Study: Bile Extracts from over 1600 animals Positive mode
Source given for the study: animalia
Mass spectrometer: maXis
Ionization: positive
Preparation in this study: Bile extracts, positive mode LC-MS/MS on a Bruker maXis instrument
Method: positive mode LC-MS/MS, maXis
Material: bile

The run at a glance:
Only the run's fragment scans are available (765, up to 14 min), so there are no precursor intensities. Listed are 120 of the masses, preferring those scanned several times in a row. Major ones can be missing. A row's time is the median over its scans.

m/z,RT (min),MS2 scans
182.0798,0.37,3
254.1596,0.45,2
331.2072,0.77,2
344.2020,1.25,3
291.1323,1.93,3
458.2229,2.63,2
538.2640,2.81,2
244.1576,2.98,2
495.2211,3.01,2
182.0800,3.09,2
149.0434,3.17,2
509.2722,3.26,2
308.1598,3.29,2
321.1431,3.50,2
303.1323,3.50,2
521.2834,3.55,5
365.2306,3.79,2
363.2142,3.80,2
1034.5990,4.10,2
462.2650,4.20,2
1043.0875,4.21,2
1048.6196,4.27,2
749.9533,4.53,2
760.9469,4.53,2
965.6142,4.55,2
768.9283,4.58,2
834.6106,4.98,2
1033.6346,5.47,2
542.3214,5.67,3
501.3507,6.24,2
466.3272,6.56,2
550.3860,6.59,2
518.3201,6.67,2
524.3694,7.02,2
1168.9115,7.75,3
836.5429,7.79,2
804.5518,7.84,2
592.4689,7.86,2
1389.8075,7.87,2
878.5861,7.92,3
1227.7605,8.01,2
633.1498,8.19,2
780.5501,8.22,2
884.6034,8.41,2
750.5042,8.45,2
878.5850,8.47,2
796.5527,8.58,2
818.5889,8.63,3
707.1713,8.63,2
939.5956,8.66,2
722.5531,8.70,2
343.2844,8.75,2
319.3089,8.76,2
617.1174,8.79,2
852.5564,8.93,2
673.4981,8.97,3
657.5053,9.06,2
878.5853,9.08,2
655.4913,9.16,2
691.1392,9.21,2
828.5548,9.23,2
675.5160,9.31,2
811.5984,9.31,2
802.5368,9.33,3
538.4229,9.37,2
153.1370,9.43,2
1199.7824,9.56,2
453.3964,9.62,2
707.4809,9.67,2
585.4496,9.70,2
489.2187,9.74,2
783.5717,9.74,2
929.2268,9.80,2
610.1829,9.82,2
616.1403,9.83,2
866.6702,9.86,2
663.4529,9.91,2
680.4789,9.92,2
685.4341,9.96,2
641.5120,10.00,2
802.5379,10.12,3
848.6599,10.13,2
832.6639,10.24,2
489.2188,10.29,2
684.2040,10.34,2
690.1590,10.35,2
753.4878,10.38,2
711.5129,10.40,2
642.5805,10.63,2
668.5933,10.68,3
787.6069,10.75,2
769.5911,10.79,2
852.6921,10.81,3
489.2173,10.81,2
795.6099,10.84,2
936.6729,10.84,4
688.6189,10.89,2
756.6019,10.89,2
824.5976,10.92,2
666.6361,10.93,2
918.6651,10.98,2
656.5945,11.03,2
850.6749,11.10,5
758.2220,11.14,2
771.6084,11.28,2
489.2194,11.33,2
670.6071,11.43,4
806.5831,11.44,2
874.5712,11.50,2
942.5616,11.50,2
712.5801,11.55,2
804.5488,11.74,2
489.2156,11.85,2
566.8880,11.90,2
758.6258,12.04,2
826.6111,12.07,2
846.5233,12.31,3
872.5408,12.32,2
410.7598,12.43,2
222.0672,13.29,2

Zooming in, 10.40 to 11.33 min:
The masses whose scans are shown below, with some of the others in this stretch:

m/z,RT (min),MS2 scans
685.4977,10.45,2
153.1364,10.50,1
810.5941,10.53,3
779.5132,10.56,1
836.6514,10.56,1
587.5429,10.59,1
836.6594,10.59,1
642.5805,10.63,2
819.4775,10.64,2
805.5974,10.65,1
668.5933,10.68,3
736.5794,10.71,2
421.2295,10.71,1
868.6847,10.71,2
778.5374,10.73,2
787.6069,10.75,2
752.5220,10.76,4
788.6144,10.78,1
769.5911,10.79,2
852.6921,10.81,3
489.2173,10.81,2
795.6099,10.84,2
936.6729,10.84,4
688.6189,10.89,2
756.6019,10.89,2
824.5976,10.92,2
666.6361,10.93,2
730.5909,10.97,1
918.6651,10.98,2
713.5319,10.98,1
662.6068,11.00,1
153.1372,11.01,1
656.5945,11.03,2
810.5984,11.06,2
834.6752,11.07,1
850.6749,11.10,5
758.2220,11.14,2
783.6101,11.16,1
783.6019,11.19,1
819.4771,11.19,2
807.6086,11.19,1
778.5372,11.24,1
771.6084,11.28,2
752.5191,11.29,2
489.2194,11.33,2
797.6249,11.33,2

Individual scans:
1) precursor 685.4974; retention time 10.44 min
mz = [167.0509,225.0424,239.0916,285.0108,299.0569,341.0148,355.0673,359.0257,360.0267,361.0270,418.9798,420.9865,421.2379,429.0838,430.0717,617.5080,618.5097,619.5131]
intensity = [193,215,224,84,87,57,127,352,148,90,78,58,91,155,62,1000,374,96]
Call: Reads as siloxane background ion. A better scan would help confirm this.

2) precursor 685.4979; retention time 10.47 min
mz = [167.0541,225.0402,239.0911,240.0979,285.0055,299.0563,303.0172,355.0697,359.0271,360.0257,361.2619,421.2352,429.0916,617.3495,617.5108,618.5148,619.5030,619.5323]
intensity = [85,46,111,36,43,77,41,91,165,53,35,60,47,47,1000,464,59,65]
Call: Reads as siloxane background ion. A better scan would help confirm this.

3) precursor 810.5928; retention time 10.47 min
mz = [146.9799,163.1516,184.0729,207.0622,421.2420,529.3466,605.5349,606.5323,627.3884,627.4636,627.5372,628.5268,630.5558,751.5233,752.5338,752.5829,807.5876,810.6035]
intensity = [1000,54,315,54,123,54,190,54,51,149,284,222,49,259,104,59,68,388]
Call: Ion formula probably C46H85NO8P+.

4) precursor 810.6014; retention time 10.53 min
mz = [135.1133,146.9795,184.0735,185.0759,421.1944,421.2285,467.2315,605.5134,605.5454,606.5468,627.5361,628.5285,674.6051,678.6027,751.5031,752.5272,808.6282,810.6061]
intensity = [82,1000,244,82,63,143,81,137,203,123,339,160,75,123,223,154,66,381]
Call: Ion formula probably C46H85NO8P+.
Assigned peaks:
674.6051 C43H80NO4+ loss of C3H5O4P
628.5285 C40H70NO4+ loss of C6H15O4P
627.5361 C41H71O4+ loss of C5H14NO4P
605.5454 C39H73O4+
605.5134 C38H69O5+

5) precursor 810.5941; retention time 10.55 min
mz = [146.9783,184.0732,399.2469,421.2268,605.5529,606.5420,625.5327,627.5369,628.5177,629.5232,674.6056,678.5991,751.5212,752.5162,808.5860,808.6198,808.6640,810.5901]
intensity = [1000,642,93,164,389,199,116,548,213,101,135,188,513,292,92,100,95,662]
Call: Ion formula probably C46H85NO8P+.
Assigned peaks:
810.5901 C46H85NO8P+ precursor
752.5162 C42H75NO8P+ loss of C4H10
751.5212 C43H76O8P+ loss of C3H9N
678.5991 C42H80NO5+ loss of C4H5O3P
674.6056 C43H80NO4+ loss of C3H5O4P
606.5420 C38H72NO4+

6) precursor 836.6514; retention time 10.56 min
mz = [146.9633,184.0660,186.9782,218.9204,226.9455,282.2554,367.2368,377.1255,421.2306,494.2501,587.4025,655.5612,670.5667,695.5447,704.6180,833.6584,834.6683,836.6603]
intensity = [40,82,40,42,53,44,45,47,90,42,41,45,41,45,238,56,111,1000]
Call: Ion formula probably C47H91NNaO9+. This ion alone may not settle the call.

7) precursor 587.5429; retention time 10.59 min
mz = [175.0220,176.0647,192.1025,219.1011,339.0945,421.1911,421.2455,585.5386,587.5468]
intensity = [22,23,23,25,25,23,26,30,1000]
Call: Reads as inorganic or metal-containing ion. A better scan would help confirm this.

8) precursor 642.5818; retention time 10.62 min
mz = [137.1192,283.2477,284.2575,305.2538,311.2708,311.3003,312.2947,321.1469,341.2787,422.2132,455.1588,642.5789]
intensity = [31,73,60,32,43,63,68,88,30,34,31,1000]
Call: Ion formula probably C42H76NO3+. A better scan would help confirm this.

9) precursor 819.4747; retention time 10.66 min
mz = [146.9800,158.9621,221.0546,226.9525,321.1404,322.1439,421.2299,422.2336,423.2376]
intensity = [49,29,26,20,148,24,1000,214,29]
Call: Ion formula C36H78NaO14P2+; adduct and structure open. Likely class: Organic phosphoric acids and derivatives.

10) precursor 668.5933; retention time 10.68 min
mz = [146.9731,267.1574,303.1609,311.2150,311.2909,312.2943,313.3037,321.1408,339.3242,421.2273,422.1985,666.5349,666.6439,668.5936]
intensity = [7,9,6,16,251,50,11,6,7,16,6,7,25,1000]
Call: Reads as inorganic or metal-containing ion. A better scan would help confirm this.

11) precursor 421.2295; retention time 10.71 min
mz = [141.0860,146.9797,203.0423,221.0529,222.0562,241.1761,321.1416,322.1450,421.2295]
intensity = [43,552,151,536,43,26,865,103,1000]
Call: Ion formula C18H39NaO7P+; adduct and structure open.
Assigned peaks:
421.2295 C18H39NaO7P+ precursor
321.1416 C12H27NaO6P+ loss of C6H12O
221.0529 C6H15NaO5P+
203.0423 C6H13NaO4P+
146.9797 C2H5NaO4P+

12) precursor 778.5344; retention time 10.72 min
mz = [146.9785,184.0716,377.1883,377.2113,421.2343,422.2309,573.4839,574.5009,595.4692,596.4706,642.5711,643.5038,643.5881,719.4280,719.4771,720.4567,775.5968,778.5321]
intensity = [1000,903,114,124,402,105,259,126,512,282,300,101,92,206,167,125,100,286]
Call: Ion formula probably C44H77NO8P+.
Assigned peaks:
778.5321 C44H77NO8P+ precursor
720.4567 C40H67NO8P+ loss of C4H10
596.4706 C35H67NO4P+ loss of C9H10O4
573.4839 C37H65O4+
184.0716 C5H15NO4P+

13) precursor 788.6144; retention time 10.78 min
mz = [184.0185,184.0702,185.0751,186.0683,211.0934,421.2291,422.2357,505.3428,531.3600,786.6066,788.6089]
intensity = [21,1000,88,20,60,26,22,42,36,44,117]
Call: phosphatidylcholine; PC 36:1; C44H86NO8P; [M+H]+.
Assigned peaks:
788.6089 C44H87NO8P+ precursor
211.0934 C11H15O4+

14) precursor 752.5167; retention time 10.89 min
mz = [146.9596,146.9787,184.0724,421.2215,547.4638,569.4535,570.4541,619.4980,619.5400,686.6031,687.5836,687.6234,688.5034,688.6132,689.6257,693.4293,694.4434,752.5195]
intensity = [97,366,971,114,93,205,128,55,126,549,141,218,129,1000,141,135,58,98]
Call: Ion formula probably C42H75NO8P+. Some main peaks are unassigned, so the spectrum may be mixed.

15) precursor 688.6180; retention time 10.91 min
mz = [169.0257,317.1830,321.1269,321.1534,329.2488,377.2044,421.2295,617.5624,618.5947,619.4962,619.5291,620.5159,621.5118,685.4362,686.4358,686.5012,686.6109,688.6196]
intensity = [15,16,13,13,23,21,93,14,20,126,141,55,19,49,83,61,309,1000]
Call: Reads as inorganic or metal-containing ion. A better scan would help confirm this.

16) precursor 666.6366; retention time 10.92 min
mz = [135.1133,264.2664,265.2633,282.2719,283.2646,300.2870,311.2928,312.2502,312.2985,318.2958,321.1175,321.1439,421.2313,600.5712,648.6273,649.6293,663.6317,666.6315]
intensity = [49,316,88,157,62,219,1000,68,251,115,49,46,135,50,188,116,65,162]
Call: C42H84NO4+; most likely C42H83NO4 as [M+H]+. No structure assigned.
Assigned peaks:
666.6315 C42H84NO4+ precursor
648.6273 C42H82NO3+ loss of H2O
600.5712 C40H74NO2+
318.2958 C18H40NO3+
312.2502 C18H34NO3+
311.2928 C20H39O2+
300.2870 C18H38NO2+
264.2664 C18H34N+

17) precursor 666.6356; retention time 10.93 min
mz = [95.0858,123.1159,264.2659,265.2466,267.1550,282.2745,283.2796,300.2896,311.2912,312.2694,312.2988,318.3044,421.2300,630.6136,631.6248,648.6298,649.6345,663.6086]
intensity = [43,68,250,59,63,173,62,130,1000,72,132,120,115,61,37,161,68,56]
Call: C42H84NO4+; most likely C42H83NO4 as [M+H]+. No structure assigned.
Assigned peaks:
648.6298 C42H82NO3+ loss of H2O
630.6136 C42H80NO2+ loss of 2 H2O
312.2694 C22H34N+
311.2912 C20H39O2+
300.2896 C18H38NO2+
282.2745 C18H36NO+
264.2659 C18H34N+
123.1159 C9H15+
95.0858 C7H11+

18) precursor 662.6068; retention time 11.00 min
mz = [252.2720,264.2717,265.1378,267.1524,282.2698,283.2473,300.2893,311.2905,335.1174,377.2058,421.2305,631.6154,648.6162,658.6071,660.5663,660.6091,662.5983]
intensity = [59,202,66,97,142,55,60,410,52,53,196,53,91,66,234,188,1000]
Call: Reads as inorganic or metal-containing ion. A better scan would help confirm this.

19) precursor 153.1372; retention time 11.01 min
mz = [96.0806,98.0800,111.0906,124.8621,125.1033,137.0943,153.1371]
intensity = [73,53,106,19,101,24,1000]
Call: Ion formula C9H17N2+; adduct and structure open. A better scan would help confirm this.

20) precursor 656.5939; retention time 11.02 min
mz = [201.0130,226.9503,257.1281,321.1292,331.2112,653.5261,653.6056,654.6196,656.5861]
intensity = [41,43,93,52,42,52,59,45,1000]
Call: Ion formula C41H79NNaO3+; adduct and structure open. This ion alone may not settle the call.

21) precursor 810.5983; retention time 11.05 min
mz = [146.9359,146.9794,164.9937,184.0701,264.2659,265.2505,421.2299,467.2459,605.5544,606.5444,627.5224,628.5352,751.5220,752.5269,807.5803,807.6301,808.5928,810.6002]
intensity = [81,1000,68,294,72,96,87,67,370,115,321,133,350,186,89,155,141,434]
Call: Ion formula C44H86NNaO8P+; adduct and structure open.
Assigned peaks:
751.5220 C41H77NaO8P+ loss of C3H9N

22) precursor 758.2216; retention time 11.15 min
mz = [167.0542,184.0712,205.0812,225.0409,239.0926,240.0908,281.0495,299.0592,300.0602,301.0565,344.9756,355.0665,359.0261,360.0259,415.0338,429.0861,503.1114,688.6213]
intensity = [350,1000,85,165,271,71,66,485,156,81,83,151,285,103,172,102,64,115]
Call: Reads as siloxane background ion.

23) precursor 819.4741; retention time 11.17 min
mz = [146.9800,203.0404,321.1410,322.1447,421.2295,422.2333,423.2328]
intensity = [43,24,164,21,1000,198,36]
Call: Ion formula C36H78NaO14P2+; adduct and structure open.

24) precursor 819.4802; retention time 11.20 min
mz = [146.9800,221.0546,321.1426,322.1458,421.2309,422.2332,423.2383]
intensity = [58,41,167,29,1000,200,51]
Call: Ion formula C36H78NaO14P2+; adduct and structure open.

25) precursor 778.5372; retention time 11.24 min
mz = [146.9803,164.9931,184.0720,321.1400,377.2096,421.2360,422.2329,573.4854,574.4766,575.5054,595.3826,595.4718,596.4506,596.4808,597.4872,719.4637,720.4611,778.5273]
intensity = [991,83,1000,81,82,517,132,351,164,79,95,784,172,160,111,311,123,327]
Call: C44H77NO8P+; most likely C44H76NO8P as [M+H]+. No structure assigned.
Assigned peaks:
778.5273 C44H77NO8P+ precursor
720.4611 C40H67NO8P+ loss of C4H10
719.4637 C41H68O8P+ loss of C3H9N
597.4872 C39H65O4+ loss of C5H12NO4P
595.4718 C39H63O4+ loss of C5H14NO4P
574.4766 C36H64NO4+
573.4854 C37H65O4+
422.2329 C26H32NO4+
184.0720 C5H15NO4P+
164.9931 C4H6O5P+

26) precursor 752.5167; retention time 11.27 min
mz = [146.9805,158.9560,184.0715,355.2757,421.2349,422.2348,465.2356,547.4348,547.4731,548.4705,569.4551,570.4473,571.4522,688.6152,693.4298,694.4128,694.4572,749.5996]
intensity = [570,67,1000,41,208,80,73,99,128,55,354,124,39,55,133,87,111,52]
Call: Ion formula C40H76NNaO8P+; adduct and structure open. Likely class: Glycerophospholipids.
Assigned peaks:
465.2356 C23H39NaO6P+
421.2349 C20H38O7P+
146.9805 C2H5NaO4P+

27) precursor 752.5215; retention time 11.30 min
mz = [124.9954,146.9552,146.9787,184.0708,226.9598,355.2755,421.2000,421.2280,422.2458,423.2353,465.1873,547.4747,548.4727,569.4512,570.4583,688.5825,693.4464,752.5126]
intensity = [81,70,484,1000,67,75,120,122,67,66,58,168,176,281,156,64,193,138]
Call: Ion formula probably C42H75NO8P+.
Assigned peaks:
752.5126 C42H75NO8P+ precursor
693.4464 C39H66O8P+ loss of C3H9N
548.4727 C31H67NO4P+
422.2458 C23H37NO4P+
421.2280 C20H38O7P+
184.0708 C5H15NO4P+

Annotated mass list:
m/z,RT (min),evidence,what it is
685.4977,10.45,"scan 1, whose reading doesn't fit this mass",unknown
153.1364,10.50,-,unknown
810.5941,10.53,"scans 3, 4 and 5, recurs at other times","tentatively C46H85NO8P+ (perhaps background, or a peak's tail)"
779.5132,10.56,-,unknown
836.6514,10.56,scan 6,tentatively C47H91NNaO9+
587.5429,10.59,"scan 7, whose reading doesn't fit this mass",unknown
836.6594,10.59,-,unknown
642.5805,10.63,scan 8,tentatively C42H76NO3+
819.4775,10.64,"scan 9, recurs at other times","C36H78NaO14P2+ (perhaps background, or a peak's tail)"
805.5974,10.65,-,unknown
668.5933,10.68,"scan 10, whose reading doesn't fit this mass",unknown
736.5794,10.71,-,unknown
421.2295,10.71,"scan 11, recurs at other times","C18H39NaO7P+ (perhaps background, or a peak's tail)"
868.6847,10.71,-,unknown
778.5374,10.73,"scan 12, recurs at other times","tentatively C44H77NO8P+ (perhaps background, or a peak's tail)"
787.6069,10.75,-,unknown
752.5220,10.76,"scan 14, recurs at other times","tentatively C42H75NO8P+ (the spectrum may be mixed) (perhaps background, or a peak's tail)"
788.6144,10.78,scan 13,"PC 36:1, C44H86NO8P [M+H]+"
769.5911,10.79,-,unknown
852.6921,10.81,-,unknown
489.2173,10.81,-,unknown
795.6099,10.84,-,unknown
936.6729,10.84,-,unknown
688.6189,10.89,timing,probably [M+Na]+ of the molecule that gives 666.6361 (C42H83NO4)
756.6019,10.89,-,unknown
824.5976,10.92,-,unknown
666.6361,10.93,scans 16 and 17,probably C42H83NO4 [M+H]+
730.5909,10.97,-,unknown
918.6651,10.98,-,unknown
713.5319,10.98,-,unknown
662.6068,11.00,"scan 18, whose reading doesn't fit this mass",unknown
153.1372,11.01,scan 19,probably C9H17N2+
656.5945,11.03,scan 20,probably C41H79NNaO3+
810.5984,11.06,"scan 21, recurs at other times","C44H86NNaO8P+ (perhaps background, or a peak's tail)"
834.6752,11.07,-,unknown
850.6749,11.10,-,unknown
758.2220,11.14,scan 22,probably a siloxane background ion
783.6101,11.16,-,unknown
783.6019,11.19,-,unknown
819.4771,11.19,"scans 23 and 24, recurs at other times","C36H78NaO14P2+ (perhaps background, or a peak's tail)"
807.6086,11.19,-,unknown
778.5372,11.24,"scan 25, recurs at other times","probably C44H76NO8P [M+H]+ (perhaps background, or a peak's tail)"
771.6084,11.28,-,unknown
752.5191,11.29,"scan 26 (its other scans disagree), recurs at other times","C40H76NNaO8P+ (perhaps background, or a peak's tail)"
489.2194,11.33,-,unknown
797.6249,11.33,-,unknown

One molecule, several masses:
- At 10.93 min, 2 masses probably come from one molecule, C42H83NO4: 666.6361 [M+H]+ and 688.6189 [M+Na]+.